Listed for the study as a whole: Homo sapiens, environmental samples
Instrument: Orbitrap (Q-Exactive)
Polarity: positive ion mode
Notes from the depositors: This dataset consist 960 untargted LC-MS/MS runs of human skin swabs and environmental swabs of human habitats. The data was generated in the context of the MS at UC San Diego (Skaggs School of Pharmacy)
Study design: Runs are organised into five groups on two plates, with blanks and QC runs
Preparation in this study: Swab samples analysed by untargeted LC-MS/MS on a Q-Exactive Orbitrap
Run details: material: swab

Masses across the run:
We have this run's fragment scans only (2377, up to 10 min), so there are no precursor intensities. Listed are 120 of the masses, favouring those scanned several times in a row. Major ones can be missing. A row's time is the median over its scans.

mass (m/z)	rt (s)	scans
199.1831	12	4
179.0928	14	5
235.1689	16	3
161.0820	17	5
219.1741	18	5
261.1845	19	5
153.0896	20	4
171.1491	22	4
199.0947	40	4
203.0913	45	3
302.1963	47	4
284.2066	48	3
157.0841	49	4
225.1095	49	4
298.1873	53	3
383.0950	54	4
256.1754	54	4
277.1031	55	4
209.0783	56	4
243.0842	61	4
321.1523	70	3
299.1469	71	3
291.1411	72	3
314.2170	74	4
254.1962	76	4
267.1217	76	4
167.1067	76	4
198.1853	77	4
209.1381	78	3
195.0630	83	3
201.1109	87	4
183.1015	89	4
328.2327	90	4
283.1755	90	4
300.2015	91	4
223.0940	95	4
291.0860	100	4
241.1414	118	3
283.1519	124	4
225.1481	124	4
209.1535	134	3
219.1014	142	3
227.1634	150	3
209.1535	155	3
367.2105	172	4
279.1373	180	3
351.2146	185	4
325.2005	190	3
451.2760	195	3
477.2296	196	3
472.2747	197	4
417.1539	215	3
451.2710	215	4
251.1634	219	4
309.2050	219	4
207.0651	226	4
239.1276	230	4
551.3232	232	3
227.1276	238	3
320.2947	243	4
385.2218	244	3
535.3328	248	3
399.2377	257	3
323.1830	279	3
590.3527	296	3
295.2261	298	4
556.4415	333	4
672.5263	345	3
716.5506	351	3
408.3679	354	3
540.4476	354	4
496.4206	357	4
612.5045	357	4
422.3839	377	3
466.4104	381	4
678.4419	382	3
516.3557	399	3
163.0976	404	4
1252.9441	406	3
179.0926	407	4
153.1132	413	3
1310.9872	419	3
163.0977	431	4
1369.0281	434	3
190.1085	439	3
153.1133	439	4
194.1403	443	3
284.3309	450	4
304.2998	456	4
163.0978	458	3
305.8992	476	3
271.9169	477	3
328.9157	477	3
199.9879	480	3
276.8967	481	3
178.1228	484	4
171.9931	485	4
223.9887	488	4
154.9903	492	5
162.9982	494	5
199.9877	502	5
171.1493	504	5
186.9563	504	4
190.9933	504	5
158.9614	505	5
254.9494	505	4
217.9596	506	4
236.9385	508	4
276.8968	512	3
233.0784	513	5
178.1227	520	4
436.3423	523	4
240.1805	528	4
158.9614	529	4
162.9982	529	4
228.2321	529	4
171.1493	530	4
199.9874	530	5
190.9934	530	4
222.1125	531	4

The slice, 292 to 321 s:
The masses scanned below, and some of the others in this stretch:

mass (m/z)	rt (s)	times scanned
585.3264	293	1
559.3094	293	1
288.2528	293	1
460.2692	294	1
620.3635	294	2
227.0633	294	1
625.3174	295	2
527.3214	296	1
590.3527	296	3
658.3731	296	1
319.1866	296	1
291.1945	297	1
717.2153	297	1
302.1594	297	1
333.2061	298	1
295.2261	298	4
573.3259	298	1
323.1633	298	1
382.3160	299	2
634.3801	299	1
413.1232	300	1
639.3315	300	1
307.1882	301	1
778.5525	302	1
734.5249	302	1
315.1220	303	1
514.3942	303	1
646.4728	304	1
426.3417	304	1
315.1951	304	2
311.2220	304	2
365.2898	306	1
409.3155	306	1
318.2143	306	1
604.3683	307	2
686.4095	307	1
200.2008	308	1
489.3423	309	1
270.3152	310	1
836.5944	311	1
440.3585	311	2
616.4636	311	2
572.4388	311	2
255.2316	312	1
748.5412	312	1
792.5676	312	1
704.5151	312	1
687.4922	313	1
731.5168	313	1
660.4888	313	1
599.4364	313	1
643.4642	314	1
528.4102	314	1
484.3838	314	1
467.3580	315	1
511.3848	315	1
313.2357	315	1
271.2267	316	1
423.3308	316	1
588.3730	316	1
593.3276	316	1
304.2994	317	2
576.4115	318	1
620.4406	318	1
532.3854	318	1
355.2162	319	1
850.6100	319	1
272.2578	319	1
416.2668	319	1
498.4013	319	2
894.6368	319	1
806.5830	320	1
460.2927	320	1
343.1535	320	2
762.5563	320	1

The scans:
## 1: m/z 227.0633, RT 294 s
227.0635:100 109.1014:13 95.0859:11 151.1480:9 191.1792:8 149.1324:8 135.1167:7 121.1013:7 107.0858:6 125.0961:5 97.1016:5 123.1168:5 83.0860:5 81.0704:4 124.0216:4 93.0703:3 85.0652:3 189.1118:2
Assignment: Unassigned.

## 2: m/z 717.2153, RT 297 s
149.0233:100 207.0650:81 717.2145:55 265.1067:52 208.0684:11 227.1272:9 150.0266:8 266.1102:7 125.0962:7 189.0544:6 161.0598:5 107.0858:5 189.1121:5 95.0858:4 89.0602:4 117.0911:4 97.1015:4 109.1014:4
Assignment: Ion formula probably C36H38NaO14+. Class: Carboxylic acids and derivatives.
Assigned peaks:
89.0602 C4H9O2+
95.0858 C7H11+
97.1015 C7H13+
107.0858 C8H11+
117.0911 C6H13O2+
125.0962 C8H13O+
149.0233 C8H5O3+
161.0598 C10H9O2+
189.0544 C11H9O3+
189.1121 C9H17O4+
207.0650 C11H11O4+
227.1272 C12H19O4+
265.1067 C14H17O5+
717.2145 precursor
Ranked candidates for C36H38O14 [M+Na]+:
CC(O)COC(=O)c1ccc(C(=O)OCC(C)OC(=O)c2ccc(C(=O)OCC(C)OC(=O)c3ccc(C(=O)OCC(C)O)cc3)cc2)cc1: 13%
CC(O)COC(=O)c1ccccc1C(=O)OCC(C)OC(=O)c1ccccc1C(=O)OC(C)COC(=O)c1ccccc1C(=O)OCC(C)O (in silico): 6%
CC(O)COC(=O)c1ccccc1C(=O)OC(C)COC(=O)c1ccccc1C(=O)OCC(C)OC(=O)c1ccccc1C(=O)OCC(C)O (in silico): 3%
none of these: 78%

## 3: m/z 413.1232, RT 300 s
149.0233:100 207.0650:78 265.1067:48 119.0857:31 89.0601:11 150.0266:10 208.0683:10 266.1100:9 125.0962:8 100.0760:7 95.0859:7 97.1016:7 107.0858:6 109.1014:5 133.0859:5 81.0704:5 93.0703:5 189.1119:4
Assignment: Ion formula probably C22H21O8+.
Assigned peaks:
81.0704 C6H9+
89.0601 C4H9O2+
93.0703 C7H9+
95.0859 C7H11+
97.1016 C7H13+
107.0858 C8H11+
109.1014 C8H13+
119.0857 C9H11+
125.0962 C8H13O+
133.0859 C6H13O3+
149.0233 C8H5O3+
207.0650 C11H11O4+
265.1067 C14H17O5+

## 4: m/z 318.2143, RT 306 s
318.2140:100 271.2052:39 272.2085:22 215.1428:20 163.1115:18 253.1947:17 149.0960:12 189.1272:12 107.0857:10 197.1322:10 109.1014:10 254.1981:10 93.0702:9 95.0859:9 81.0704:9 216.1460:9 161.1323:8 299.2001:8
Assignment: Ion formula probably C20H29O3+. The selected precursor is its M+1 isotope peak.

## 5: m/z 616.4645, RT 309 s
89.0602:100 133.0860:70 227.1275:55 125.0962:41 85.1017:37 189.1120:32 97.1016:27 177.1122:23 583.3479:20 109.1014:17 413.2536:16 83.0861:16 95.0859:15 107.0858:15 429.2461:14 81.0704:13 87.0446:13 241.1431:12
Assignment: Likely formula C30H62O11 ([M+NH4]+, ion C30H66NO11+). This scan alone may not settle the call.
Assigned peaks:
81.0704 C6H9+
83.0861 C6H11+
85.1017 C6H13+
87.0446 C4H7O2+
89.0602 C4H9O2+
95.0859 C7H11+
97.1016 C7H13+
107.0858 C8H11+
109.1014 C8H13+
125.0962 C8H13O+
133.0860 C6H13O3+
177.1122 C8H17O4+
189.1120 C9H17O4+
227.1275 C12H19O4+
241.1431 C13H21O4+
Ranked candidates for C30H62O11 [M+NH4]+:
CCCCCCCCCCOCCOCCOCCOCCOCCOCCOCCOCCOCCOCCO: 31%
none of these: 69%

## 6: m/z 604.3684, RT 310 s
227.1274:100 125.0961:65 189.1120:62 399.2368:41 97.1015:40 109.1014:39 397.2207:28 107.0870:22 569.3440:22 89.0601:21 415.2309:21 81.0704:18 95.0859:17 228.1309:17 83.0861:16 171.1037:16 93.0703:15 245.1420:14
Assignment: Ion formula probably C30H54NO11+.
Assigned peaks:
81.0704 C6H9+
83.0861 C6H11+
89.0601 C4H9O2+
93.0703 C7H9+
95.0859 C7H11+
97.1015 C7H13+
109.1014 C8H13+
125.0961 C8H13O+
171.1037 C12H13N+•
189.1120 C9H17O4+
227.1274 C12H19O4+
245.1420 C15H19NO2+•
397.2207 C21H33O7+
399.2368 C21H35O7+
415.2309 C21H35O8+

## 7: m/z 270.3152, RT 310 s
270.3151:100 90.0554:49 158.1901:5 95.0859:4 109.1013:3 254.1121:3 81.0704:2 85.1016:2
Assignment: Composition C18H40N+; not identified further.

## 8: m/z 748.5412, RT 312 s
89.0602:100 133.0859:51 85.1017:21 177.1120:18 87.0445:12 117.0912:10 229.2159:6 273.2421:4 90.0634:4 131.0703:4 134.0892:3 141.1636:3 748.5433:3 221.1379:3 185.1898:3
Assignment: Tentatively CCCCCCCCCCOCCOCCOCCOCCOCCOCCOCCOCCOCCOCCOCCOCCOCCO or a related isomer (C36H74O14, [M+NH4]+). Class: Organooxygen compounds.
Assigned peaks:
85.1017 C6H13+
87.0445 C4H7O2+
89.0602 C4H9O2+
117.0912 C6H13O2+
133.0859 C6H13O3+
177.1120 C8H17O4+
229.2159 C14H29O2+
273.2421 C16H33O3+
748.5433 precursor

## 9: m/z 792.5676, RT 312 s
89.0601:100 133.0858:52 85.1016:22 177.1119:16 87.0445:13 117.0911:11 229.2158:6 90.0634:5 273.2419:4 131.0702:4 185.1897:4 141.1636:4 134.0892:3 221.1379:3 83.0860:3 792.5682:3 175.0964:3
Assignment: Tentatively CCCCCCCCCCOCCOCCOCCOCCOCCOCCOCCOCCOCCOCCOCCOCCOCCOCCO or a related isomer (C38H78O15, [M+NH4]+).
Assigned peaks:
85.1016 C6H13+
87.0445 C4H7O2+
89.0601 C4H9O2+
117.0911 C6H13O2+
133.0858 C6H13O3+
177.1119 C8H17O4+
229.2158 C14H29O2+
792.5682 precursor

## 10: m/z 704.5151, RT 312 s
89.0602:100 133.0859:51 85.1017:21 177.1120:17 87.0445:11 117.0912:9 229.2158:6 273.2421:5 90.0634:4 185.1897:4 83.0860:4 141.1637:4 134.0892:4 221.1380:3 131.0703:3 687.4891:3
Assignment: Tentatively CCCCCCCCCCOCCOCCOCCOCCOCCOCCOCCOCCOCCOCCOCCOCCO or a related isomer (C34H70O13, [M+NH4]+). Class: Organooxygen compounds.
Assigned peaks:
85.1017 C6H13+
87.0445 C4H7O2+
89.0602 C4H9O2+
117.0912 C6H13O2+
133.0859 C6H13O3+
177.1120 C8H17O4+
229.2158 C14H29O2+
273.2421 C16H33O3+

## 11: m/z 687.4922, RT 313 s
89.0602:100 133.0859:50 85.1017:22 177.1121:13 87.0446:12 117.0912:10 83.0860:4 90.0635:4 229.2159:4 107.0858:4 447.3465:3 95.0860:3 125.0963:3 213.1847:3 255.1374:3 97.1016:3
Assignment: Tentatively CCCCCCCCCCOCCOCCOCCOCCOCCOCCOCCOCCOCCOCCOCCOCCO or a related isomer (C34H70O13, [M+H]+).
Assigned peaks:
83.0860 C6H11+
85.1017 C6H13+
87.0446 C4H7O2+
89.0602 C4H9O2+
117.0912 C6H13O2+
133.0859 C6H13O3+
177.1121 C8H17O4+
229.2159 C14H29O2+

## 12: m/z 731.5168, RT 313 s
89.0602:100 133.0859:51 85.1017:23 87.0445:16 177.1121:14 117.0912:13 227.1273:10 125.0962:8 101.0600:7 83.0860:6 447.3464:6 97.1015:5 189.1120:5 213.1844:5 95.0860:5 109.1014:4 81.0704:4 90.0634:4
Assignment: Appears at about the same time as scan 8, and the two masses fit one molecule, C36H74O14, as [M+NH4]+ there and [M+H]+ here. From this scan alone: Low-mass fragments fit 133.0859 C6H13O3+, 125.0962 C8H13O+, 117.0912 C6H13O2+, 101.0600 C5H9O2+, 97.1015 C7H13+, 89.0602 C4H9O2+, 87.0445 C4H7O2+, 85.1017 C6H13+, 83.0860 C6H11+. Often a marker: 133.0859 (polyethylene glycol unit), 89.0602 (polyethylene glycol unit); isomers are possible.

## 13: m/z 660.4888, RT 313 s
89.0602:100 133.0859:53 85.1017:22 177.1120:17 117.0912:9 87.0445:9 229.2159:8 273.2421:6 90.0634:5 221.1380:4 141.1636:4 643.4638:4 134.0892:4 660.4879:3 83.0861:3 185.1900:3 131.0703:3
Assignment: Tentatively CCCCCCCCCCOCCOCCOCCOCCOCCOCCOCCOCCOCCOCCOCCO or a related isomer (C32H66O12, [M+NH4]+).
Assigned peaks:
85.1017 C6H13+
87.0445 C4H7O2+
89.0602 C4H9O2+
117.0912 C6H13O2+
133.0859 C6H13O3+
141.1636 C10H21+
177.1120 C8H17O4+
221.1380 C10H21O5+
229.2159 C14H29O2+
273.2421 C16H33O3+
643.4638 C32H67O12+ loss of NH3
660.4879 precursor

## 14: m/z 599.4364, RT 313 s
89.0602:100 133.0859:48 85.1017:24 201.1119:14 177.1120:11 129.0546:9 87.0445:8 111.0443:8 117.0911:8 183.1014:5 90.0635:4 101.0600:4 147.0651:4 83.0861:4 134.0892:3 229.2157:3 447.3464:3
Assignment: Appears at about the same time as scan 5, and together they fit one molecule, C30H62O11, as [M+NH4]+ there and [M+H]+ here. Tentatively CCCCCCCCCCOCCOCCOCCOCCOCCOCCOCCOCCOCCOCCO or a related isomer (C30H62O11, [M+H]+). Class: Organooxygen compounds.
Assigned peaks:
85.1017 C6H13+
87.0445 C4H7O2+
89.0602 C4H9O2+
111.0443 C6H7O2+
117.0911 C6H13O2+
129.0546 C6H9O3+
133.0859 C6H13O3+
177.1120 C8H17O4+
183.1014 C10H15O3+
201.1119 C10H17O4+

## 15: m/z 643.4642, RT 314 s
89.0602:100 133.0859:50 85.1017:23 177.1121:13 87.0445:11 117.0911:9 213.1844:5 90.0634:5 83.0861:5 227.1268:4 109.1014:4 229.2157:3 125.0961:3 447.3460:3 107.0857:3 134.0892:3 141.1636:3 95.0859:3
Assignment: Appears at about the same time as scan 13, and the two masses fit one molecule, C32H66O12, as [M+NH4]+ there and [M+H]+ here. That would make the ion C32H67O12+.
Assigned peaks:
83.0861 C6H11+
85.1017 C6H13+
87.0445 C4H7O2+
89.0602 C4H9O2+
109.1014 C8H13+
117.0911 C6H13O2+
133.0859 C6H13O3+
177.1121 C8H17O4+
213.1844 C13H25O2+
227.1268 C12H19O4+
Ranked candidates for C32H66O12 [M+H]+:
CCCCCCCCCCOCCOCCOCCOCCOCCOCCOCCOCCOCCOCCOCCO: 36%
CC(C)CCCCCCCOCCOCCOCCOCCOCCOCCOCCOCCOCCOCCOCCO: 3%
none of these: 61%

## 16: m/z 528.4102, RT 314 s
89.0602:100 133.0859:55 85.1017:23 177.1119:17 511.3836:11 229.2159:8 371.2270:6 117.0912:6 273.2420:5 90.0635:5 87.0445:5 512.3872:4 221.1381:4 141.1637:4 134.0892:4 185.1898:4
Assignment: Tentatively CCCCCCCCCCOCCOCCOCCOCCOCCOCCOCCOCCO or a related isomer (C26H54O9, [M+NH4]+).
Assigned peaks:
85.1017 C6H13+
87.0445 C4H7O2+
89.0602 C4H9O2+
117.0912 C6H13O2+
133.0859 C6H13O3+
141.1637 C10H21+
177.1119 C8H17O4+
221.1381 C10H21O5+
229.2159 C14H29O2+
273.2420 C16H33O3+
371.2270 C16H35O9+
511.3836 C26H55O9+ loss of NH3

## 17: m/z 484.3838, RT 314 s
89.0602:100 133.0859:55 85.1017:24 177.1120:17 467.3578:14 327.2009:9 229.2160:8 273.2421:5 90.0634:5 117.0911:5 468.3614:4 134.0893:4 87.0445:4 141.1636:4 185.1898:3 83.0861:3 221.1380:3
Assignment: Tentatively CCCCCCCCCCOCCOCCOCCOCCOCCOCCOCCO or a related isomer (C24H50O8, [M+NH4]+).
Assigned peaks:
85.1017 C6H13+
89.0602 C4H9O2+
117.0911 C6H13O2+
133.0859 C6H13O3+
177.1120 C8H17O4+
229.2160 C14H29O2+
327.2009 C14H31O8+
467.3578 C24H51O8+ loss of NH3

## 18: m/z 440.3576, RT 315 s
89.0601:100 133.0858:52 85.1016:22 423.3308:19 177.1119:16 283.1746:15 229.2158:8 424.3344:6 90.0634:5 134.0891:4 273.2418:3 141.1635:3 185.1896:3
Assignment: Tentatively CCCCCCCCCCOCCOCCOCCOCCOCCOCCO or a related isomer (C22H46O7, [M+NH4]+). Class: Organooxygen compounds.
Assigned peaks:
85.1016 C6H13+
89.0601 C4H9O2+
133.0858 C6H13O3+
177.1119 C8H17O4+
229.2158 C14H29O2+
283.1746 C12H27O7+
423.3308 C22H47O7+ loss of NH3
Ranked candidates for C22H46O7 [M+NH4]+:
CCCCCCCCCCOCCOCCOCCOCCOCCOCCO: 40%
CC(C)CCCCCCCOCCOCCOCCOCCOCCOCCO: 6%
none of these: 54%

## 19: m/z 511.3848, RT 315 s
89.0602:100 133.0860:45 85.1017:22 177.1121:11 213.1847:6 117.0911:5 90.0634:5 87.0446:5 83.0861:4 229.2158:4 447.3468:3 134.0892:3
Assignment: Appears at about the same time as scan 16, and the two masses fit one molecule, C26H54O9, as [M+NH4]+ there and [M+H]+ here. That would make the ion C26H55O9+.
Assigned peaks:
85.1017 C6H13+
87.0446 C4H7O2+
89.0602 C4H9O2+
117.0911 C6H13O2+
133.0860 C6H13O3+
177.1121 C8H17O4+
213.1847 C13H25O2+
Ranked candidates for C26H54O9 [M+H]+:
CCCCCCCCCCOCCOCCOCCOCCOCCOCCOCCOCCO: 32%
CC(C)CCCCCCCOCCOCCOCCOCCOCCOCCOCCOCCO: 3%
none of these: 65%

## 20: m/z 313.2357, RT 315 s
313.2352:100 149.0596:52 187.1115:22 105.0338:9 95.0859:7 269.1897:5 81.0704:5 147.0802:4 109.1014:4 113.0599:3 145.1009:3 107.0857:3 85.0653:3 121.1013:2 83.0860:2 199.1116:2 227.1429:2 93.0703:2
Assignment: Low-mass fragments fit 113.0599 C6H9O2+, 109.1014 C8H13+, 107.0857 C8H11+, 95.0859 C7H11+, 85.0653 C5H9O+, 81.0704 C6H9+.

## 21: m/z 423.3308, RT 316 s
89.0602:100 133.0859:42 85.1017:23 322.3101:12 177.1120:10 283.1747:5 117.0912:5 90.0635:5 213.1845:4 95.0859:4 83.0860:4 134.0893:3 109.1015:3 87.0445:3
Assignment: Tentatively CCCCCCCCCCOCCOCCOCCOCCOCCOCCO or a related isomer (C22H46O7, [M+H]+).
Assigned peaks:
85.1017 C6H13+
89.0602 C4H9O2+
117.0912 C6H13O2+
133.0859 C6H13O3+
177.1120 C8H17O4+
213.1845 C13H25O2+
283.1747 C12H27O7+

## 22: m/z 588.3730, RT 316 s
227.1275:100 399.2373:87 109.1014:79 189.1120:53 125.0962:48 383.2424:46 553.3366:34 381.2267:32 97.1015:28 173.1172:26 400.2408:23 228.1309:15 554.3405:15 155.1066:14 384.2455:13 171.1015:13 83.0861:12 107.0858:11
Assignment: Ion formula probably C30H54NO10+.
Assigned peaks:
83.0861 C6H11+
97.1015 C7H13+
107.0858 C8H11+
109.1014 C8H13+
125.0962 C8H13O+
155.1066 C9H15O2+
171.1015 C9H15O3+
173.1172 C9H17O3+
189.1120 C9H17O4+
227.1275 C12H19O4+
381.2267 C21H33O6+
383.2424 C21H35O6+
399.2373 C21H35O7+
553.3366 C30H49O9+ loss of H2O + NH3

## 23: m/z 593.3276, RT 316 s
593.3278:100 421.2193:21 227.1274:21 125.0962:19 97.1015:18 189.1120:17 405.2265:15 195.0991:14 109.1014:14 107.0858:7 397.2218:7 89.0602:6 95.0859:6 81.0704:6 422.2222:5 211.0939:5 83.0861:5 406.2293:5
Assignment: Ion formula probably C30H50NaO10+.
Assigned peaks:
81.0704 C6H9+
83.0861 C6H11+
89.0602 C4H9O2+
95.0859 C7H11+
97.1015 C7H13+
107.0858 C8H11+
109.1014 C8H13+
125.0962 C8H13O+
189.1120 C9H17O4+
195.0991 C9H16NaO3+
211.0939 C9H16NaO4+
227.1274 C12H19O4+
421.2193 C21H34NaO7+
593.3278 precursor

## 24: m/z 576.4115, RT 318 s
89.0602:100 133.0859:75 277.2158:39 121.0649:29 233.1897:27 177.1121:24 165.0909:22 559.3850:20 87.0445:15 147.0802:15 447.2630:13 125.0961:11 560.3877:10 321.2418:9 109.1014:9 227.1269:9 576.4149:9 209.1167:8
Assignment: Tentatively CCCCCCCCc1ccc(OCCOCCOCCOCCOCCOCCOCCOCCO)cc1 or a related isomer (C30H54O9, [M+NH4]+).
Assigned peaks:
87.0445 C4H7O2+
89.0602 C4H9O2+
109.1014 C8H13+
121.0649 C8H9O+
125.0961 C8H13O+
133.0859 C6H13O3+
147.0802 C10H11O+
165.0909 C10H13O2+
177.1121 C8H17O4+
209.1167 C12H17O3+
227.1269 C12H19O4+
233.1897 C16H25O+
277.2158 C18H29O2+
559.3850 C30H55O9+ loss of NH3
576.4149 precursor

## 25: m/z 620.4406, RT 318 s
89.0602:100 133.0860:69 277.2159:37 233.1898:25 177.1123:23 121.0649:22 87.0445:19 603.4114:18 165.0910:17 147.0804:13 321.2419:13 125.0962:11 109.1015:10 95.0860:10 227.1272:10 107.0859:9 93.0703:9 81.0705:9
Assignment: [M+NH4]+ of C32H58O10; best candidate, uncertain: Igepal CA, CC(C)(C)CC(C)(C)c1ccc(OCCOCCOCCOCCOCCOCCOCCOCCOCCO)cc1.
Assigned peaks:
81.0705 C6H9+
87.0445 C4H7O2+
89.0602 C4H9O2+
93.0703 C7H9+
95.0860 C7H11+
107.0859 C8H11+
109.1015 C8H13+
121.0649 C8H9O+
125.0962 C8H13O+
133.0860 C6H13O3+
147.0804 C10H11O+
165.0910 C10H13O2+
177.1123 C8H17O4+
227.1272 C12H19O4+
233.1898 C16H25O+
277.2159 C18H29O2+
321.2419 C20H33O3+
603.4114 C32H59O10+ loss of NH3
Ranked candidates for C32H58O10 [M+NH4]+:
Igepal CA, CC(C)(C)CC(C)(C)c1ccc(OCCOCCOCCOCCOCCOCCOCCOCCOCCO)cc1: 53%
CCCCCCCCc1ccc(OCCOCCOCCOCCOCCOCCOCCOCCOCCO)cc1: 13%
none of these: 34%

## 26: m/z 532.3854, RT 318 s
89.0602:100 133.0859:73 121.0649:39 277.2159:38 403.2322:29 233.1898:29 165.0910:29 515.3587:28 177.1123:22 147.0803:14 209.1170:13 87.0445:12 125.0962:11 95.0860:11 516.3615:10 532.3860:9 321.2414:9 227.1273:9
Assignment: [M+NH4]+ of C28H50O8; best candidate, uncertain: CC(C)(C)CC(C)(C)c1ccc(OCCOCCOCCOCCOCCOCCOCCO)cc1.
Assigned peaks:
87.0445 C4H7O2+
95.0860 C7H11+
121.0649 C8H9O+
125.0962 C8H13O+
147.0803 C10H11O+
165.0910 C10H13O2+
209.1170 C12H17O3+
227.1273 C12H19O4+
233.1898 C16H25O+
277.2159 C18H29O2+
403.2322 C20H35O8+
515.3587 C28H51O8+ loss of NH3
532.3860 precursor
Ranked candidates for C28H50O8 [M+NH4]+:
CC(C)(C)CC(C)(C)c1ccc(OCCOCCOCCOCCOCCOCCOCCO)cc1: 70%
none of these: 30%

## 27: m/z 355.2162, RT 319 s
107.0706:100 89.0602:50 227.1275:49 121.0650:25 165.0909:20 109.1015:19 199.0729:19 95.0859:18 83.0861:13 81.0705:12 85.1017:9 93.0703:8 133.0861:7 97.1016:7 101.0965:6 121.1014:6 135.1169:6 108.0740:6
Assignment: Ion formula probably C16H35O6S+. This scan alone may not settle the call.
Assigned peaks:
81.0705 C6H9+
83.0861 C6H11+
85.1017 C6H13+
89.0602 C4H9O2+
93.0703 C7H9+
95.0859 C7H11+
97.1016 C7H13+
101.0965 C6H13O+
107.0706 C4H11O3+
109.1015 C8H13+
121.0650 C8H9O+
121.1014 C9H13+
133.0861 C6H13O3+
135.1169 C10H15+
165.0909 C10H13O2+
Ranked candidates for C16H34O6S [M+H]+:
2-(2-dodecoxyethoxy)ethyl hydrogen sulfate, CCCCCCCCCCCCOCCOCCOS(=O)(=O)O: 29%
none of these: 71%

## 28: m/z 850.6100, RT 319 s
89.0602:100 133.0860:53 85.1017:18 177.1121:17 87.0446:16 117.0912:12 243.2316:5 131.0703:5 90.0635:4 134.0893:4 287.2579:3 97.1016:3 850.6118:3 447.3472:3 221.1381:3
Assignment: Tentatively CCCCCCCCCCCOCCOCCOCCOCCOCCOCCOCCOCCOCCOCCOCCOCCOCCOCCOCCO or a related isomer (C41H84O16, [M+NH4]+). Class: Organooxygen compounds.
Assigned peaks:
85.1017 C6H13+
87.0446 C4H7O2+
89.0602 C4H9O2+
117.0912 C6H13O2+
131.0703 C6H11O3+
133.0860 C6H13O3+
177.1121 C8H17O4+
243.2316 C15H31O2+
850.6118 precursor
Ranked candidates for C41H84O16 [M+NH4]+:
CCCCCCCCCCCOCCOCCOCCOCCOCCOCCOCCOCCOCCOCCOCCOCCOCCOCCOCCO: 40%
none of these: 60%

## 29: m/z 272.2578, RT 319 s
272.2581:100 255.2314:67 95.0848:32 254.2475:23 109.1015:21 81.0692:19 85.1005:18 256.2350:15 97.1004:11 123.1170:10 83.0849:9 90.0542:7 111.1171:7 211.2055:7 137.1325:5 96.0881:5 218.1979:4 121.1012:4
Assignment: Tentatively Myristoyl Ethanolamide, CCCCCCCCCCCCCC(=O)NCCO or a related isomer (C16H33NO2, [M+H]+). Class: Organonitrogen compounds.
Assigned peaks:
81.0692 C6H9+
83.0849 C6H11+
85.1005 C6H13+
90.0542 C3H8NO2+
95.0848 C7H11+
97.1004 C7H13+
109.1015 C8H13+
111.1171 C8H15+
121.1012 C9H13+
123.1170 C9H15+
137.1325 C10H17+
211.2055 C14H27O+ loss of C2H7NO
254.2475 C16H32NO+ loss of H2O
255.2314 C16H31O2+ loss of NH3
272.2581 precursor

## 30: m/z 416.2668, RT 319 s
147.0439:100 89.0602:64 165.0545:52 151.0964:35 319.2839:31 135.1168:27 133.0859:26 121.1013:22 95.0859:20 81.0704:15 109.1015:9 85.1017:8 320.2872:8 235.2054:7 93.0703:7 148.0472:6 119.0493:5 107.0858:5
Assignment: Tentatively 2-[2-(2-dodecoxyethoxy)ethoxy]ethyl hydrogen sulfate, CCCCCCCCCCCCOCCOCCOCCOS(=O)(=O)O or a related isomer (C18H38O7S, [M+NH4]+). Class: Organic sulfuric acids and derivatives. This scan alone may not settle the call.
Assigned peaks:
81.0704 C6H9+
85.1017 C6H13+
89.0602 C4H9O2+
93.0703 C7H9+
95.0859 C7H11+
107.0858 C8H11+
109.1015 C8H13+
119.0493 C8H7O+
121.1013 C9H13+
133.0859 C6H13O3+
135.1168 C10H15+
147.0439 C9H7O2+
151.0964 C6H15O4+
165.0545 C9H9O3+
235.2054 C16H27O+
319.2839 C18H39O4+ loss of H3NO3S

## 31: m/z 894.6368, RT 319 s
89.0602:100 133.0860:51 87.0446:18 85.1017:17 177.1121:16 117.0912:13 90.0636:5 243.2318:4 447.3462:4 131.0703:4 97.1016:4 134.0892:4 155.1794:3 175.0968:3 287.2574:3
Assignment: Likely CCCCCCCCCCCOCCOCCOCCOCCOCCOCCOCCOCCOCCOCCOCCOCCOCCOCCOCCOCCO or a close isomer (C43H88O17, [M+NH4]+).
Assigned peaks:
85.1017 C6H13+
87.0446 C4H7O2+
89.0602 C4H9O2+
97.1016 C7H13+
117.0912 C6H13O2+
131.0703 C6H11O3+
133.0860 C6H13O3+
177.1121 C8H17O4+
243.2318 C15H31O2+
447.3462 C28H47O4+

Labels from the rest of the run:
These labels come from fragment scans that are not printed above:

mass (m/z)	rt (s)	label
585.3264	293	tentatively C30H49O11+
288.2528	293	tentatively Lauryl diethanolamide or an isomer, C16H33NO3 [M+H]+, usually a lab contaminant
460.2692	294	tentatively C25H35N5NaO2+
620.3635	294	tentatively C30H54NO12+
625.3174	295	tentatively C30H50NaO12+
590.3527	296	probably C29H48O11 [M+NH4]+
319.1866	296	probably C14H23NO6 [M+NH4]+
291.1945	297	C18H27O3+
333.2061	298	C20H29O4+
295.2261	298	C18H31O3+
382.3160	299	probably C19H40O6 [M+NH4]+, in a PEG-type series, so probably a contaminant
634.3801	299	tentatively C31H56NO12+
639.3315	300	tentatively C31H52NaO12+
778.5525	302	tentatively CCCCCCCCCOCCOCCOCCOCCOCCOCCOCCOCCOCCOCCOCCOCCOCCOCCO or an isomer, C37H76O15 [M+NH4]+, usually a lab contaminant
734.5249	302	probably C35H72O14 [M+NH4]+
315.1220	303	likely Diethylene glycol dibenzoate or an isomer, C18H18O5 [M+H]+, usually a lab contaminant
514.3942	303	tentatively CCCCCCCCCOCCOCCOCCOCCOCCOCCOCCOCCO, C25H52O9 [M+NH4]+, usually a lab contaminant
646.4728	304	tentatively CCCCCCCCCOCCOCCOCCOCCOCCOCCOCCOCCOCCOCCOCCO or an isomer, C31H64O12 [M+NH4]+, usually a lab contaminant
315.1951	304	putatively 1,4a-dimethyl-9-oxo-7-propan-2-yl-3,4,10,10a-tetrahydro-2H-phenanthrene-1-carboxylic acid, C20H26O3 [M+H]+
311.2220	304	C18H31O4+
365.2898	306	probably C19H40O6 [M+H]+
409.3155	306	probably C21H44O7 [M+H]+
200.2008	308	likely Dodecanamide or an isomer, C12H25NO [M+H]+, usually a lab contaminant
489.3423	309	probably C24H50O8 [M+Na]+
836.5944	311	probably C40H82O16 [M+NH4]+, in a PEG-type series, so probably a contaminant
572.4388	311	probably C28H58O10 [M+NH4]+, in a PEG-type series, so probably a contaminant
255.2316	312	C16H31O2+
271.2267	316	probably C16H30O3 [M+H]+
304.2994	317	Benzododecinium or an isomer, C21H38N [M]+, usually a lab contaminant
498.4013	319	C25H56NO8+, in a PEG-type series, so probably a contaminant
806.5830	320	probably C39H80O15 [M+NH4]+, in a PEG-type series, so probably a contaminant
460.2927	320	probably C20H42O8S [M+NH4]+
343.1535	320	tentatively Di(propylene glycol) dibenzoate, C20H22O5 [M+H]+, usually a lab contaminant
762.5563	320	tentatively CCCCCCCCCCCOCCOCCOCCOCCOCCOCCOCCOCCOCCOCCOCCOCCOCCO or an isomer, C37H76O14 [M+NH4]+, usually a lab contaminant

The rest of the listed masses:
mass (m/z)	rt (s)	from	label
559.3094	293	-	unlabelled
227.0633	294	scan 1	unlabelled
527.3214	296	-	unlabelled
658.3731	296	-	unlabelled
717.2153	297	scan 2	tentatively C36H38NaO14+
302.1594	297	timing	probably [M+H]+ of the molecule that gives 319.1866 (C14H23NO6)
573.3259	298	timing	probably [M+H]+ of the molecule that gives 590.3527 (C29H48O11)
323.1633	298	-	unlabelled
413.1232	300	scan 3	tentatively C22H21O8+
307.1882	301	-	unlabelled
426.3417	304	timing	probably [M+NH4]+ of the molecule that gives 409.3155 (C21H44O7)
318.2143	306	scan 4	perhaps an isotope peak of C20H29O3+
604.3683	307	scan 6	tentatively C30H54NO11+
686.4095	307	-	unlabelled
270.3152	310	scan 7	probably C18H40N+
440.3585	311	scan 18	tentatively CCCCCCCCCCOCCOCCOCCOCCOCCOCCO or an isomer, C22H46O7 [M+NH4]+, usually a lab contaminant
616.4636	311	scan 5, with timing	probably [M+NH4]+ of the molecule that gives 599.4364 (tentatively CCCCCCCCCCOCCOCCOCCOCCOCCOCCOCCOCCOCCOCCO or an isomer), usually a lab contaminant
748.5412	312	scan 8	tentatively CCCCCCCCCCOCCOCCOCCOCCOCCOCCOCCOCCOCCOCCOCCOCCOCCO or an isomer, C36H74O14 [M+NH4]+, usually a lab contaminant
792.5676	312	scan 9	tentatively CCCCCCCCCCOCCOCCOCCOCCOCCOCCOCCOCCOCCOCCOCCOCCOCCOCCO or an isomer, C38H78O15 [M+NH4]+, usually a lab contaminant
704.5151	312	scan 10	tentatively CCCCCCCCCCOCCOCCOCCOCCOCCOCCOCCOCCOCCOCCOCCOCCO or an isomer, C34H70O13 [M+NH4]+, usually a lab contaminant
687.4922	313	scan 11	tentatively CCCCCCCCCCOCCOCCOCCOCCOCCOCCOCCOCCOCCOCCOCCOCCO or an isomer, C34H70O13 [M+H]+, usually a lab contaminant
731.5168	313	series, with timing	probably [M+H]+ of the molecule that gives 748.5412 (C36H74O14), usually a lab contaminant
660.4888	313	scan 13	tentatively CCCCCCCCCCOCCOCCOCCOCCOCCOCCOCCOCCOCCOCCOCCO or an isomer, C32H66O12 [M+NH4]+, usually a lab contaminant
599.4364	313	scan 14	tentatively CCCCCCCCCCOCCOCCOCCOCCOCCOCCOCCOCCOCCOCCO or an isomer, C30H62O11 [M+H]+, usually a lab contaminant
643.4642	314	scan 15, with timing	probably [M+H]+ of the molecule that gives 660.4888 (tentatively CCCCCCCCCCOCCOCCOCCOCCOCCOCCOCCOCCOCCOCCOCCO or an isomer), usually a lab contaminant
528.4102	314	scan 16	tentatively CCCCCCCCCCOCCOCCOCCOCCOCCOCCOCCOCCO or an isomer, C26H54O9 [M+NH4]+, usually a lab contaminant
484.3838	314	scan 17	tentatively CCCCCCCCCCOCCOCCOCCOCCOCCOCCOCCO or an isomer, C24H50O8 [M+NH4]+, usually a lab contaminant
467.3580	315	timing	probably [M+H]+ of the molecule that gives 484.3838 (tentatively CCCCCCCCCCOCCOCCOCCOCCOCCOCCOCCO or an isomer), usually a lab contaminant
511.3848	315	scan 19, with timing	probably [M+H]+ of the molecule that gives 528.4102 (tentatively CCCCCCCCCCOCCOCCOCCOCCOCCOCCOCCOCCO or an isomer), usually a lab contaminant
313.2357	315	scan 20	unlabelled
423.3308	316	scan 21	tentatively CCCCCCCCCCOCCOCCOCCOCCOCCOCCO or an isomer, C22H46O7 [M+H]+, usually a lab contaminant
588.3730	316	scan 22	tentatively C30H54NO10+
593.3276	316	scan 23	tentatively C30H50NaO10+
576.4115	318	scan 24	tentatively CCCCCCCCc1ccc(OCCOCCOCCOCCOCCOCCOCCOCCO)cc1 or an isomer, C30H54O9 [M+NH4]+, usually a lab contaminant
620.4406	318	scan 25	tentatively Igepal CA, C32H58O10 [M+NH4]+, usually a lab contaminant
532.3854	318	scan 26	tentatively CC(C)(C)CC(C)(C)c1ccc(OCCOCCOCCOCCOCCOCCOCCO)cc1, C28H50O8 [M+NH4]+, usually a lab contaminant
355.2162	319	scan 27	tentatively C16H35O6S+
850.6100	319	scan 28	tentatively CCCCCCCCCCCOCCOCCOCCOCCOCCOCCOCCOCCOCCOCCOCCOCCOCCOCCOCCO or an isomer, C41H84O16 [M+NH4]+, usually a lab contaminant
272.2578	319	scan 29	tentatively Myristoyl Ethanolamide or an isomer, C16H33NO2 [M+H]+
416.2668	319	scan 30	tentatively 2-[2-(2-dodecoxyethoxy)ethoxy]ethyl hydrogen sulfate or an isomer, C18H38O7S [M+NH4]+, usually a lab contaminant
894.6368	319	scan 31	likely CCCCCCCCCCCOCCOCCOCCOCCOCCOCCOCCOCCOCCOCCOCCOCCOCCOCCOCCOCCO or an isomer, C43H88O17 [M+NH4]+, usually a lab contaminant

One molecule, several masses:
- At 296 s, 2 masses probably come from one molecule, C29H48O11: 590.3527 [M+NH4]+ and 573.3259 [M+H]+.
- At 296 s, 2 masses probably come from one molecule, C14H23NO6: 319.1866 [M+NH4]+ and 302.1594 [M+H]+.
- At 306 s, 2 masses probably come from one molecule, C21H44O7: 409.3155 [M+H]+ and 426.3417 [M+NH4]+.
- At 312 s, 2 masses probably come from one molecule, tentatively CCCCCCCCCCOCCOCCOCCOCCOCCOCCOCCOCCOCCOCCOCCOCCOCCO or an isomer (C36H74O14), usually a lab contaminant: 748.5412 [M+NH4]+ and 731.5168 [M+H]+.
- At 313 s, 2 masses probably come from one molecule, tentatively CCCCCCCCCCOCCOCCOCCOCCOCCOCCOCCOCCOCCOCCOCCO or an isomer (C32H66O12), usually a lab contaminant: 660.4888 [M+NH4]+ and 643.4642 [M+H]+.
- At 313 s, 2 masses probably come from one molecule, tentatively CCCCCCCCCCOCCOCCOCCOCCOCCOCCOCCOCCOCCOCCO or an isomer (C30H62O11), usually a lab contaminant: 599.4364 [M+H]+ and 616.4636 [M+NH4]+.
- At 314 s, 2 masses probably come from one molecule, tentatively CCCCCCCCCCOCCOCCOCCOCCOCCOCCOCCOCCO or an isomer (C26H54O9), usually a lab contaminant: 528.4102 [M+NH4]+ and 511.3848 [M+H]+.
- At 314 s, 2 masses probably come from one molecule, tentatively CCCCCCCCCCOCCOCCOCCOCCOCCOCCOCCO or an isomer (C24H50O8), usually a lab contaminant: 484.3838 [M+NH4]+ and 467.3580 [M+H]+.